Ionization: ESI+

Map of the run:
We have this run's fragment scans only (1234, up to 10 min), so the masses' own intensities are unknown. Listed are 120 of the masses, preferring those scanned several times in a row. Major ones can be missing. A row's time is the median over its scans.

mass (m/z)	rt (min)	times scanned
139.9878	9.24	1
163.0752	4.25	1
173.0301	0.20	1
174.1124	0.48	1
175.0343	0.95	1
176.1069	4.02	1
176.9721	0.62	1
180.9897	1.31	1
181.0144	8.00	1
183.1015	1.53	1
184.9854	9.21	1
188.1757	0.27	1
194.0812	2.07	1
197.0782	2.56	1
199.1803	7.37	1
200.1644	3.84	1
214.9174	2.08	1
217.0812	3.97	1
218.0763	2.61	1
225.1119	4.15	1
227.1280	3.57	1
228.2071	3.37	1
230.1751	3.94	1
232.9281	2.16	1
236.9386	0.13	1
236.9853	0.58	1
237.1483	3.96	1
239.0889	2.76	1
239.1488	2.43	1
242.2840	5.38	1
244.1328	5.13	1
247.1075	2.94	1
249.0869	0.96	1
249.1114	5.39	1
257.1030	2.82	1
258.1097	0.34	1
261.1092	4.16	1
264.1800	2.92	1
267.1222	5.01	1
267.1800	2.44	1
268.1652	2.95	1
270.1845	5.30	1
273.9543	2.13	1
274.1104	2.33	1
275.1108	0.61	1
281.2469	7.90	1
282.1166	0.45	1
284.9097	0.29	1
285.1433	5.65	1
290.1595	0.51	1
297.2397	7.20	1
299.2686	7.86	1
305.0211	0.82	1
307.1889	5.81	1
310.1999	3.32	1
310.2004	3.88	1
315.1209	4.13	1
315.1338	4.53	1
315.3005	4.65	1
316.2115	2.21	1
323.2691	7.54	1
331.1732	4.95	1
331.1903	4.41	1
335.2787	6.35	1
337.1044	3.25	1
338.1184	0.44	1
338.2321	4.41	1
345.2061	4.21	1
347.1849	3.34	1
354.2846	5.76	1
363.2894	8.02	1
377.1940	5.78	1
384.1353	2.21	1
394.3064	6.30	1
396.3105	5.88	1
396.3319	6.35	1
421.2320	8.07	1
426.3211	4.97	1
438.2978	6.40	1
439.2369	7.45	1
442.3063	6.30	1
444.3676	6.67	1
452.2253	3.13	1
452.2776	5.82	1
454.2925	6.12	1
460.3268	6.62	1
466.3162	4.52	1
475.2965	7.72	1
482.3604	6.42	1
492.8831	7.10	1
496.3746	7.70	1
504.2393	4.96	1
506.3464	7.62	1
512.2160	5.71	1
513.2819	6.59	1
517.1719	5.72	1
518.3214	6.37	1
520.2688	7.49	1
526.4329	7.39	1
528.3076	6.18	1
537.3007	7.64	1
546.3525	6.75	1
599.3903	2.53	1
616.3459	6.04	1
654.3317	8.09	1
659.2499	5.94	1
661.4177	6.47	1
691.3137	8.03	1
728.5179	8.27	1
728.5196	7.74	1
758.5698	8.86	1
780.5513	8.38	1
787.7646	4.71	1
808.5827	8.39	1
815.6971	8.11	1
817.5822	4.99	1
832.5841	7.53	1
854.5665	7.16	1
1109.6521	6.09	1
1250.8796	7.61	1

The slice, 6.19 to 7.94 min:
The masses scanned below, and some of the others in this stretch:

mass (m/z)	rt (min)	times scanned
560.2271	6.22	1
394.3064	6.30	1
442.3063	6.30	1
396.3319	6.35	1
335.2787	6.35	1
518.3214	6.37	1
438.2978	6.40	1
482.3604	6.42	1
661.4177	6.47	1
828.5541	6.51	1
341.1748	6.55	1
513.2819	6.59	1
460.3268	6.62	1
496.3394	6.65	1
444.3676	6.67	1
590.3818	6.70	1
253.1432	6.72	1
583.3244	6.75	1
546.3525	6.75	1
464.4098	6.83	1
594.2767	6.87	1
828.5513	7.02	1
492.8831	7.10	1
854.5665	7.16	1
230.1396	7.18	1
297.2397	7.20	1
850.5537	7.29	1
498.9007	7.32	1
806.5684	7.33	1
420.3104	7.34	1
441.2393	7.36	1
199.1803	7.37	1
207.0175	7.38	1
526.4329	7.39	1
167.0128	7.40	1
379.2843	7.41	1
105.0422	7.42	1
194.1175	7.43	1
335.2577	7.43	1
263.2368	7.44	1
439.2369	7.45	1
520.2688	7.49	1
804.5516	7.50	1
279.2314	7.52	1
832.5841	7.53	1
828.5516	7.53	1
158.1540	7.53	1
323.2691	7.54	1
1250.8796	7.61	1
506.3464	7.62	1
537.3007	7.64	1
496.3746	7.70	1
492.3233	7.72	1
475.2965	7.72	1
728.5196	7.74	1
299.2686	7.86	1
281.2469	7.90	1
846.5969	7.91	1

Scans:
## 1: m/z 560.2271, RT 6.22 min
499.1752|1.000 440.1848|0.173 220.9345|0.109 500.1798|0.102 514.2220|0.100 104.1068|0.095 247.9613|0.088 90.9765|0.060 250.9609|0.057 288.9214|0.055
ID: Neutral losses: CH2O2 to 514.2220. By mass alone: 104.1068 C5H14NO+.

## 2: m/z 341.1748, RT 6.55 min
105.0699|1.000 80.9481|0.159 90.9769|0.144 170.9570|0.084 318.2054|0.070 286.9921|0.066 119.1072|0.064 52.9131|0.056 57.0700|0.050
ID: Best ion formula, uncertain: C21H25O4+. Estimated probability 0.63.
Fragment ions: 119.1072: C6H15O2+ | 105.0699: C8H9+ | 57.0700: C4H9+
Candidates for C21H24O4 [M+H]+, with the chance of each: bis(2-phenylethyl) pentanedioate, O=C(CCCC(=O)OCCc1ccccc1)OCCc1ccccc1 0.11 | 1-O-pentyl 2-O-(2-phenylethyl) benzene-1,2-dicarboxylate, CCCCCOC(=O)c1ccccc1C(=O)OCCc1ccccc1 0.06 | none of these 0.83

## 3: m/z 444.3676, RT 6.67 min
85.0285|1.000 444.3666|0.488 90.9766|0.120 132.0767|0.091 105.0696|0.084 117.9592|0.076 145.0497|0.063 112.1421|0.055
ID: Best ion formula, uncertain: C25H50NO5+. Estimated probability 0.59.
Fragment ions: 444.3666: C25H50NO5+ precursor | 145.0497: C6H9O4+ | 105.0696: C8H9+ | 85.0285: C4H5O2+

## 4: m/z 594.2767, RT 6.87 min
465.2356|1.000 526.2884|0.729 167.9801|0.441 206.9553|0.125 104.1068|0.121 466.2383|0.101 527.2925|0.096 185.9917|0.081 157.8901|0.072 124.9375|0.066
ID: Neutral losses: C5H7NO3 to 465.2356. By mass alone: 104.1068 C5H14NO+.

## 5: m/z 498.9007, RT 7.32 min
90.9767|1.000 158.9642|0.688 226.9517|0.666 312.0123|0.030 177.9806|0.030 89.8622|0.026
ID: Reads as salt cluster ion. Estimated probability 0.96.

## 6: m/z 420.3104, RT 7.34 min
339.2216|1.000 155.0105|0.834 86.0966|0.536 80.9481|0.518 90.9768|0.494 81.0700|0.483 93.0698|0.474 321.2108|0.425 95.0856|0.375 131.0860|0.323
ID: Ion formula C25H42NO4+; adduct and structure open. Estimated probability 0.99.
Fragment ions: 131.0860: C10H11+ | 95.0856: C7H11+ | 93.0698: C7H9+ | 86.0966: C5H12N+ | 81.0700: C6H9+

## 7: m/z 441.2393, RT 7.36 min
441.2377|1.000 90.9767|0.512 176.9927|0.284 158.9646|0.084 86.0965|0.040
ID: Best ion formula, uncertain: C21H39NaO6P+. A better scan would help confirm this.

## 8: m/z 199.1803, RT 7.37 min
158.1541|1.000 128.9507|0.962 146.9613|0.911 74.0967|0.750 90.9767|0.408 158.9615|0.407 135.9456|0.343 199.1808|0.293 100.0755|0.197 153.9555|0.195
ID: Best ion formula, uncertain: C11H23N2O+. Much of the strong signal is not assigned to this ion.

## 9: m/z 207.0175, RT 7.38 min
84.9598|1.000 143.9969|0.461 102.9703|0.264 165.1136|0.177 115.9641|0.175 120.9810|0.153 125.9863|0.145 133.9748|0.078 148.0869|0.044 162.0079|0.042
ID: Reads as inorganic or metal-containing ion. Estimated probability 0.80.

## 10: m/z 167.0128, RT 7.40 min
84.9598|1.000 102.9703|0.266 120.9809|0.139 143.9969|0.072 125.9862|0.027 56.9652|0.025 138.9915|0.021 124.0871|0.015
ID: Reads as inorganic or metal-containing ion. Estimated probability 0.80.

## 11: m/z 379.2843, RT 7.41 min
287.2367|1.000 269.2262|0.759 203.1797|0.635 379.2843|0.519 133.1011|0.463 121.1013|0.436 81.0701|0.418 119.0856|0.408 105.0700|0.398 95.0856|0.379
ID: Likely formula C23H38O4 ([M+H]+, ion C23H39O4+). Estimated probability 0.99. Class: Glycerolipids.
Fragment ions: 379.2843: C23H39O4+ precursor | 287.2367: C20H31O+ (loss of C3H8O3) | 269.2262: C20H29+ | 203.1797: C15H23+ (loss of C8H16O4) | 133.1011: C10H13+ | 121.1013: C9H13+ | 119.0856: C9H11+ | 105.0700: C8H9+ | 95.0856: C7H11+ | 81.0701: C6H9+

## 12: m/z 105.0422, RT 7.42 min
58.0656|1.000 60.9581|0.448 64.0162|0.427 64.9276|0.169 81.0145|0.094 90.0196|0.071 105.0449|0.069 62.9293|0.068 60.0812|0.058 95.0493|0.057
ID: Not annotated.

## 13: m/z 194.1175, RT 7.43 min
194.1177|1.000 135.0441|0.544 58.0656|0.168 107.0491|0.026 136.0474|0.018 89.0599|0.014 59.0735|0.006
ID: Tentatively (4-carboxyphenyl)methyl-trimethylazanium, C[N+](C)(C)Cc1ccc(C(=O)O)cc1 (C11H16NO2, [M]+). Estimated probability 0.58.
Fragment ions: 194.1177: C11H16NO2+ precursor | 135.0441: C8H7O2+ (loss of C3H9N) | 107.0491: C7H7O+ (loss of C4H9NO) | 58.0656: C3H8N+ (loss of C8H8O2)
Candidates for C11H16NO2 [M]+, with the chance of each: (4-carboxyphenyl)methyl-trimethylazanium, C[N+](C)(C)Cc1ccc(C(=O)O)cc1 0.58 | (3-carboxyphenyl)methyl-trimethylazanium, C[N+](C)(C)Cc1cccc(C(=O)O)c1 0.06 | none of these 0.36

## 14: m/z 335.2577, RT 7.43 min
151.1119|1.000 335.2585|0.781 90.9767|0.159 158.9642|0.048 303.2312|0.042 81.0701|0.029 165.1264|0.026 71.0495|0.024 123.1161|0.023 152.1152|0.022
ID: Likely formula C21H34O3 ([M+H]+, ion C21H35O3+). Estimated probability 0.81.
Fragment ions: 335.2585: C21H35O3+ precursor | 303.2312: C20H31O2+ (loss of CH4O) | 151.1119: C10H15O+ (loss of C11H20O2)
Candidates for C21H34O3 [M+H]+, with the chance of each: CCCc1oc(C=CCCCCCCCCC(=O)OC)c(C)c1C (in silico) 0.16 | COC(=O)CC(C)CCC1(C)C2=C(CCC1C)C(C)(C)C(=O)CC2 0.03 | none of these 0.81

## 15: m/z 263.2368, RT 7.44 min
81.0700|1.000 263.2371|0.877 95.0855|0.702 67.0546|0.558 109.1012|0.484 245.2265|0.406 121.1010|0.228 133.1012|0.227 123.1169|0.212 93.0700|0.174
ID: Ion formula C18H31O+; adduct and structure open. Estimated probability 1.00. Class: Fatty Acyls.
Fragment ions: 263.2371: C18H31O+ precursor | 245.2265: C18H29+ (loss of H2O) | 133.1012: C10H13+ (loss of C8H18O) | 123.1169: C9H15+ (loss of C9H16O) | 121.1010: C9H13+ (loss of C9H18O) | 109.1012: C8H13+ (loss of C10H18O) | 95.0855: C7H11+ (loss of C11H20O) | 93.0700: C7H9+ (loss of C11H22O) | 81.0700: C6H9+ (loss of C12H22O) | 67.0546: C5H7+ (loss of C13H24O)

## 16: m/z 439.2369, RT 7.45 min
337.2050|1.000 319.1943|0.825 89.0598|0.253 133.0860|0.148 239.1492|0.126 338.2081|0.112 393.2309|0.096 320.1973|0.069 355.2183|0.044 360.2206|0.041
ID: By mass alone: 133.0860 C6H13O3+, 89.0598 C4H9O2+.

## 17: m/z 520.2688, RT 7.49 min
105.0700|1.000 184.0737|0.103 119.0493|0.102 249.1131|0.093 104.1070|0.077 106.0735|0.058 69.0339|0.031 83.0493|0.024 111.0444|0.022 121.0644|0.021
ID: Candidate ion formulas, none certain: C31H38NO6+, score 0.80. Assuming C31H38NO6+: assigned ions: 249.1131 C14H17O4+, 119.0493 C8H7O+, 105.0700 C8H9+, 104.1070 C5H14NO+.

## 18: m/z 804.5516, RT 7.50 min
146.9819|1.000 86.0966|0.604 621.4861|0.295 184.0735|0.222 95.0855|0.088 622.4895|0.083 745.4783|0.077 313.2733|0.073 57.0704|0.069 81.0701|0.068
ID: Likely formula C44H80NO8P ([M+Na]+, ion C44H80NNaO8P+). Estimated probability 0.74.
Fragment ions: 745.4783: C41H71NaO8P+ (loss of C3H9N) | 313.2733: C19H37O3+ | 146.9819: C2H5NaO4P+ | 95.0855: C7H11+ | 86.0966: C5H12N+ | 81.0701: C6H9+ | 57.0704: C4H9+

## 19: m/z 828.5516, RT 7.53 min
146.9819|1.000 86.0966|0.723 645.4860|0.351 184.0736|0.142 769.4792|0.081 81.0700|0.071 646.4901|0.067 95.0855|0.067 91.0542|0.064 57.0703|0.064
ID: Likely formula C46H80NO8P ([M+Na]+, ion C46H80NNaO8P+). Estimated probability 0.84.
Fragment ions: 769.4792: C43H71NaO8P+ (loss of C3H9N) | 146.9819: C2H5NaO4P+ | 95.0855: C7H11+ | 91.0542: C7H7+ | 86.0966: C5H12N+ | 81.0700: C6H9+ | 57.0703: C4H9+

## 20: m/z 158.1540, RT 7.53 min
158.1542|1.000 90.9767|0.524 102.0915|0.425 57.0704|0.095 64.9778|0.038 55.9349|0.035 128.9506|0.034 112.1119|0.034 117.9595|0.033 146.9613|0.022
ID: Likely formula C9H19NO ([M+H]+, ion C9H20NO+).

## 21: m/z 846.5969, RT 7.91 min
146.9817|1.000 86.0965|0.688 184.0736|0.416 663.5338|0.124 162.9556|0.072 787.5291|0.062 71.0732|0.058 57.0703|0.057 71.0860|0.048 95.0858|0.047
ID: Best ion formula, uncertain: C49H85NO8P+. The call may need more than this one scan. Estimated probability 0.51.
Fragment ions: 787.5291: C46H76O8P+ (loss of C3H9N) | 184.0736: C5H15NO4P+ | 95.0858: C7H11+ | 86.0965: C5H12N+ | 71.0860: C5H11+ | 57.0703: C4H9+

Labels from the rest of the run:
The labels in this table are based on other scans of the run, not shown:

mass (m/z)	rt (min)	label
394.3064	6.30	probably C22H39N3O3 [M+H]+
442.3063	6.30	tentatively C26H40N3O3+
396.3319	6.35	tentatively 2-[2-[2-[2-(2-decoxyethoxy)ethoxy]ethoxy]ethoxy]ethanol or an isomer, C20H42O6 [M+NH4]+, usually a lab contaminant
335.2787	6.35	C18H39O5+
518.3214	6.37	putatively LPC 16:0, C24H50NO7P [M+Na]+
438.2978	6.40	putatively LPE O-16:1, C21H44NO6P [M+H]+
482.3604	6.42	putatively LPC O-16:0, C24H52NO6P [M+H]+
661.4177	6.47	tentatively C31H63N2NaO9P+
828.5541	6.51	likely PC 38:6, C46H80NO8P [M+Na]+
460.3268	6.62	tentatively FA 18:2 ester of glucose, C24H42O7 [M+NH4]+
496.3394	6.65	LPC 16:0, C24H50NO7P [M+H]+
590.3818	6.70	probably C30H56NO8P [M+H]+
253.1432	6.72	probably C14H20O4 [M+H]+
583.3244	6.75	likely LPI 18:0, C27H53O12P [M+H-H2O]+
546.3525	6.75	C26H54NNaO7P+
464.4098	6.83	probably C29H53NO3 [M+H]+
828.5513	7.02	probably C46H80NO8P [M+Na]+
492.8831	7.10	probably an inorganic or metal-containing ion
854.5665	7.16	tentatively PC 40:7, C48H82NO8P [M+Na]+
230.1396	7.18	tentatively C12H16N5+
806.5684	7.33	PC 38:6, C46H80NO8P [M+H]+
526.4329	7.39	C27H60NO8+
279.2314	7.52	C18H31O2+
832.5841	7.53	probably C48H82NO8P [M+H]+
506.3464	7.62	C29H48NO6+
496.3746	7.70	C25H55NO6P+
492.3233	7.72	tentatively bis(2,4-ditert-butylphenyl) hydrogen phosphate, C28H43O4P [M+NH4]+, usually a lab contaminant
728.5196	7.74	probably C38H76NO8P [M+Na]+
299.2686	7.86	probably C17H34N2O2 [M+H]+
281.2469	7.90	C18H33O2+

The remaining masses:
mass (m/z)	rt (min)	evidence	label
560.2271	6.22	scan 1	unknown
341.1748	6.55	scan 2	tentatively C21H25O4+
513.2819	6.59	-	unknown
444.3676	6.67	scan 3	tentatively C25H50NO5+
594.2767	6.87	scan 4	unknown
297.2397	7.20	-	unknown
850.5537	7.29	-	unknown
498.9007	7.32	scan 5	probably a salt cluster ion
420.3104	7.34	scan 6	C25H42NO4+
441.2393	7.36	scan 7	tentatively C21H39NaO6P+
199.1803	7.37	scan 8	tentatively C11H23N2O+ (the spectrum may be mixed)
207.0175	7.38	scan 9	probably an inorganic or metal-containing ion
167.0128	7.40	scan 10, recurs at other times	probably an inorganic or metal-containing ion (perhaps background, or a peak's tail)
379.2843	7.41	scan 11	probably C23H38O4 [M+H]+
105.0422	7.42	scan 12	unknown
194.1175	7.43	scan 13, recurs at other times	tentatively (4-carboxyphenyl)methyl-trimethylazanium, C11H16NO2 [M]+, usually a lab contaminant (perhaps background, or a peak's tail)
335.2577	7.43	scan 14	probably C21H34O3 [M+H]+
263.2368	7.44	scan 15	C18H31O+
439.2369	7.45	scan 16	unknown
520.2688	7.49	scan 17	unknown
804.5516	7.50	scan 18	probably C44H80NO8P [M+Na]+
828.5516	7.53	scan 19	probably C46H80NO8P [M+Na]+
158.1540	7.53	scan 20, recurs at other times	probably C9H19NO [M+H]+ (perhaps background, or a peak's tail)
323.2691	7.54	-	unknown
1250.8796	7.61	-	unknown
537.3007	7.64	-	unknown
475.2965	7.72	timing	probably [M+H]+ of the molecule that gives 492.3233 (C28H43O4P), usually a lab contaminant
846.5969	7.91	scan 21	tentatively C49H85NO8P+

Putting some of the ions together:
- At 7.72 min, 2 masses probably come from one molecule, tentatively bis(2,4-ditert-butylphenyl) hydrogen phosphate (C28H43O4P), usually a lab contaminant: 492.3233 [M+NH4]+ and 475.2965 [M+H]+.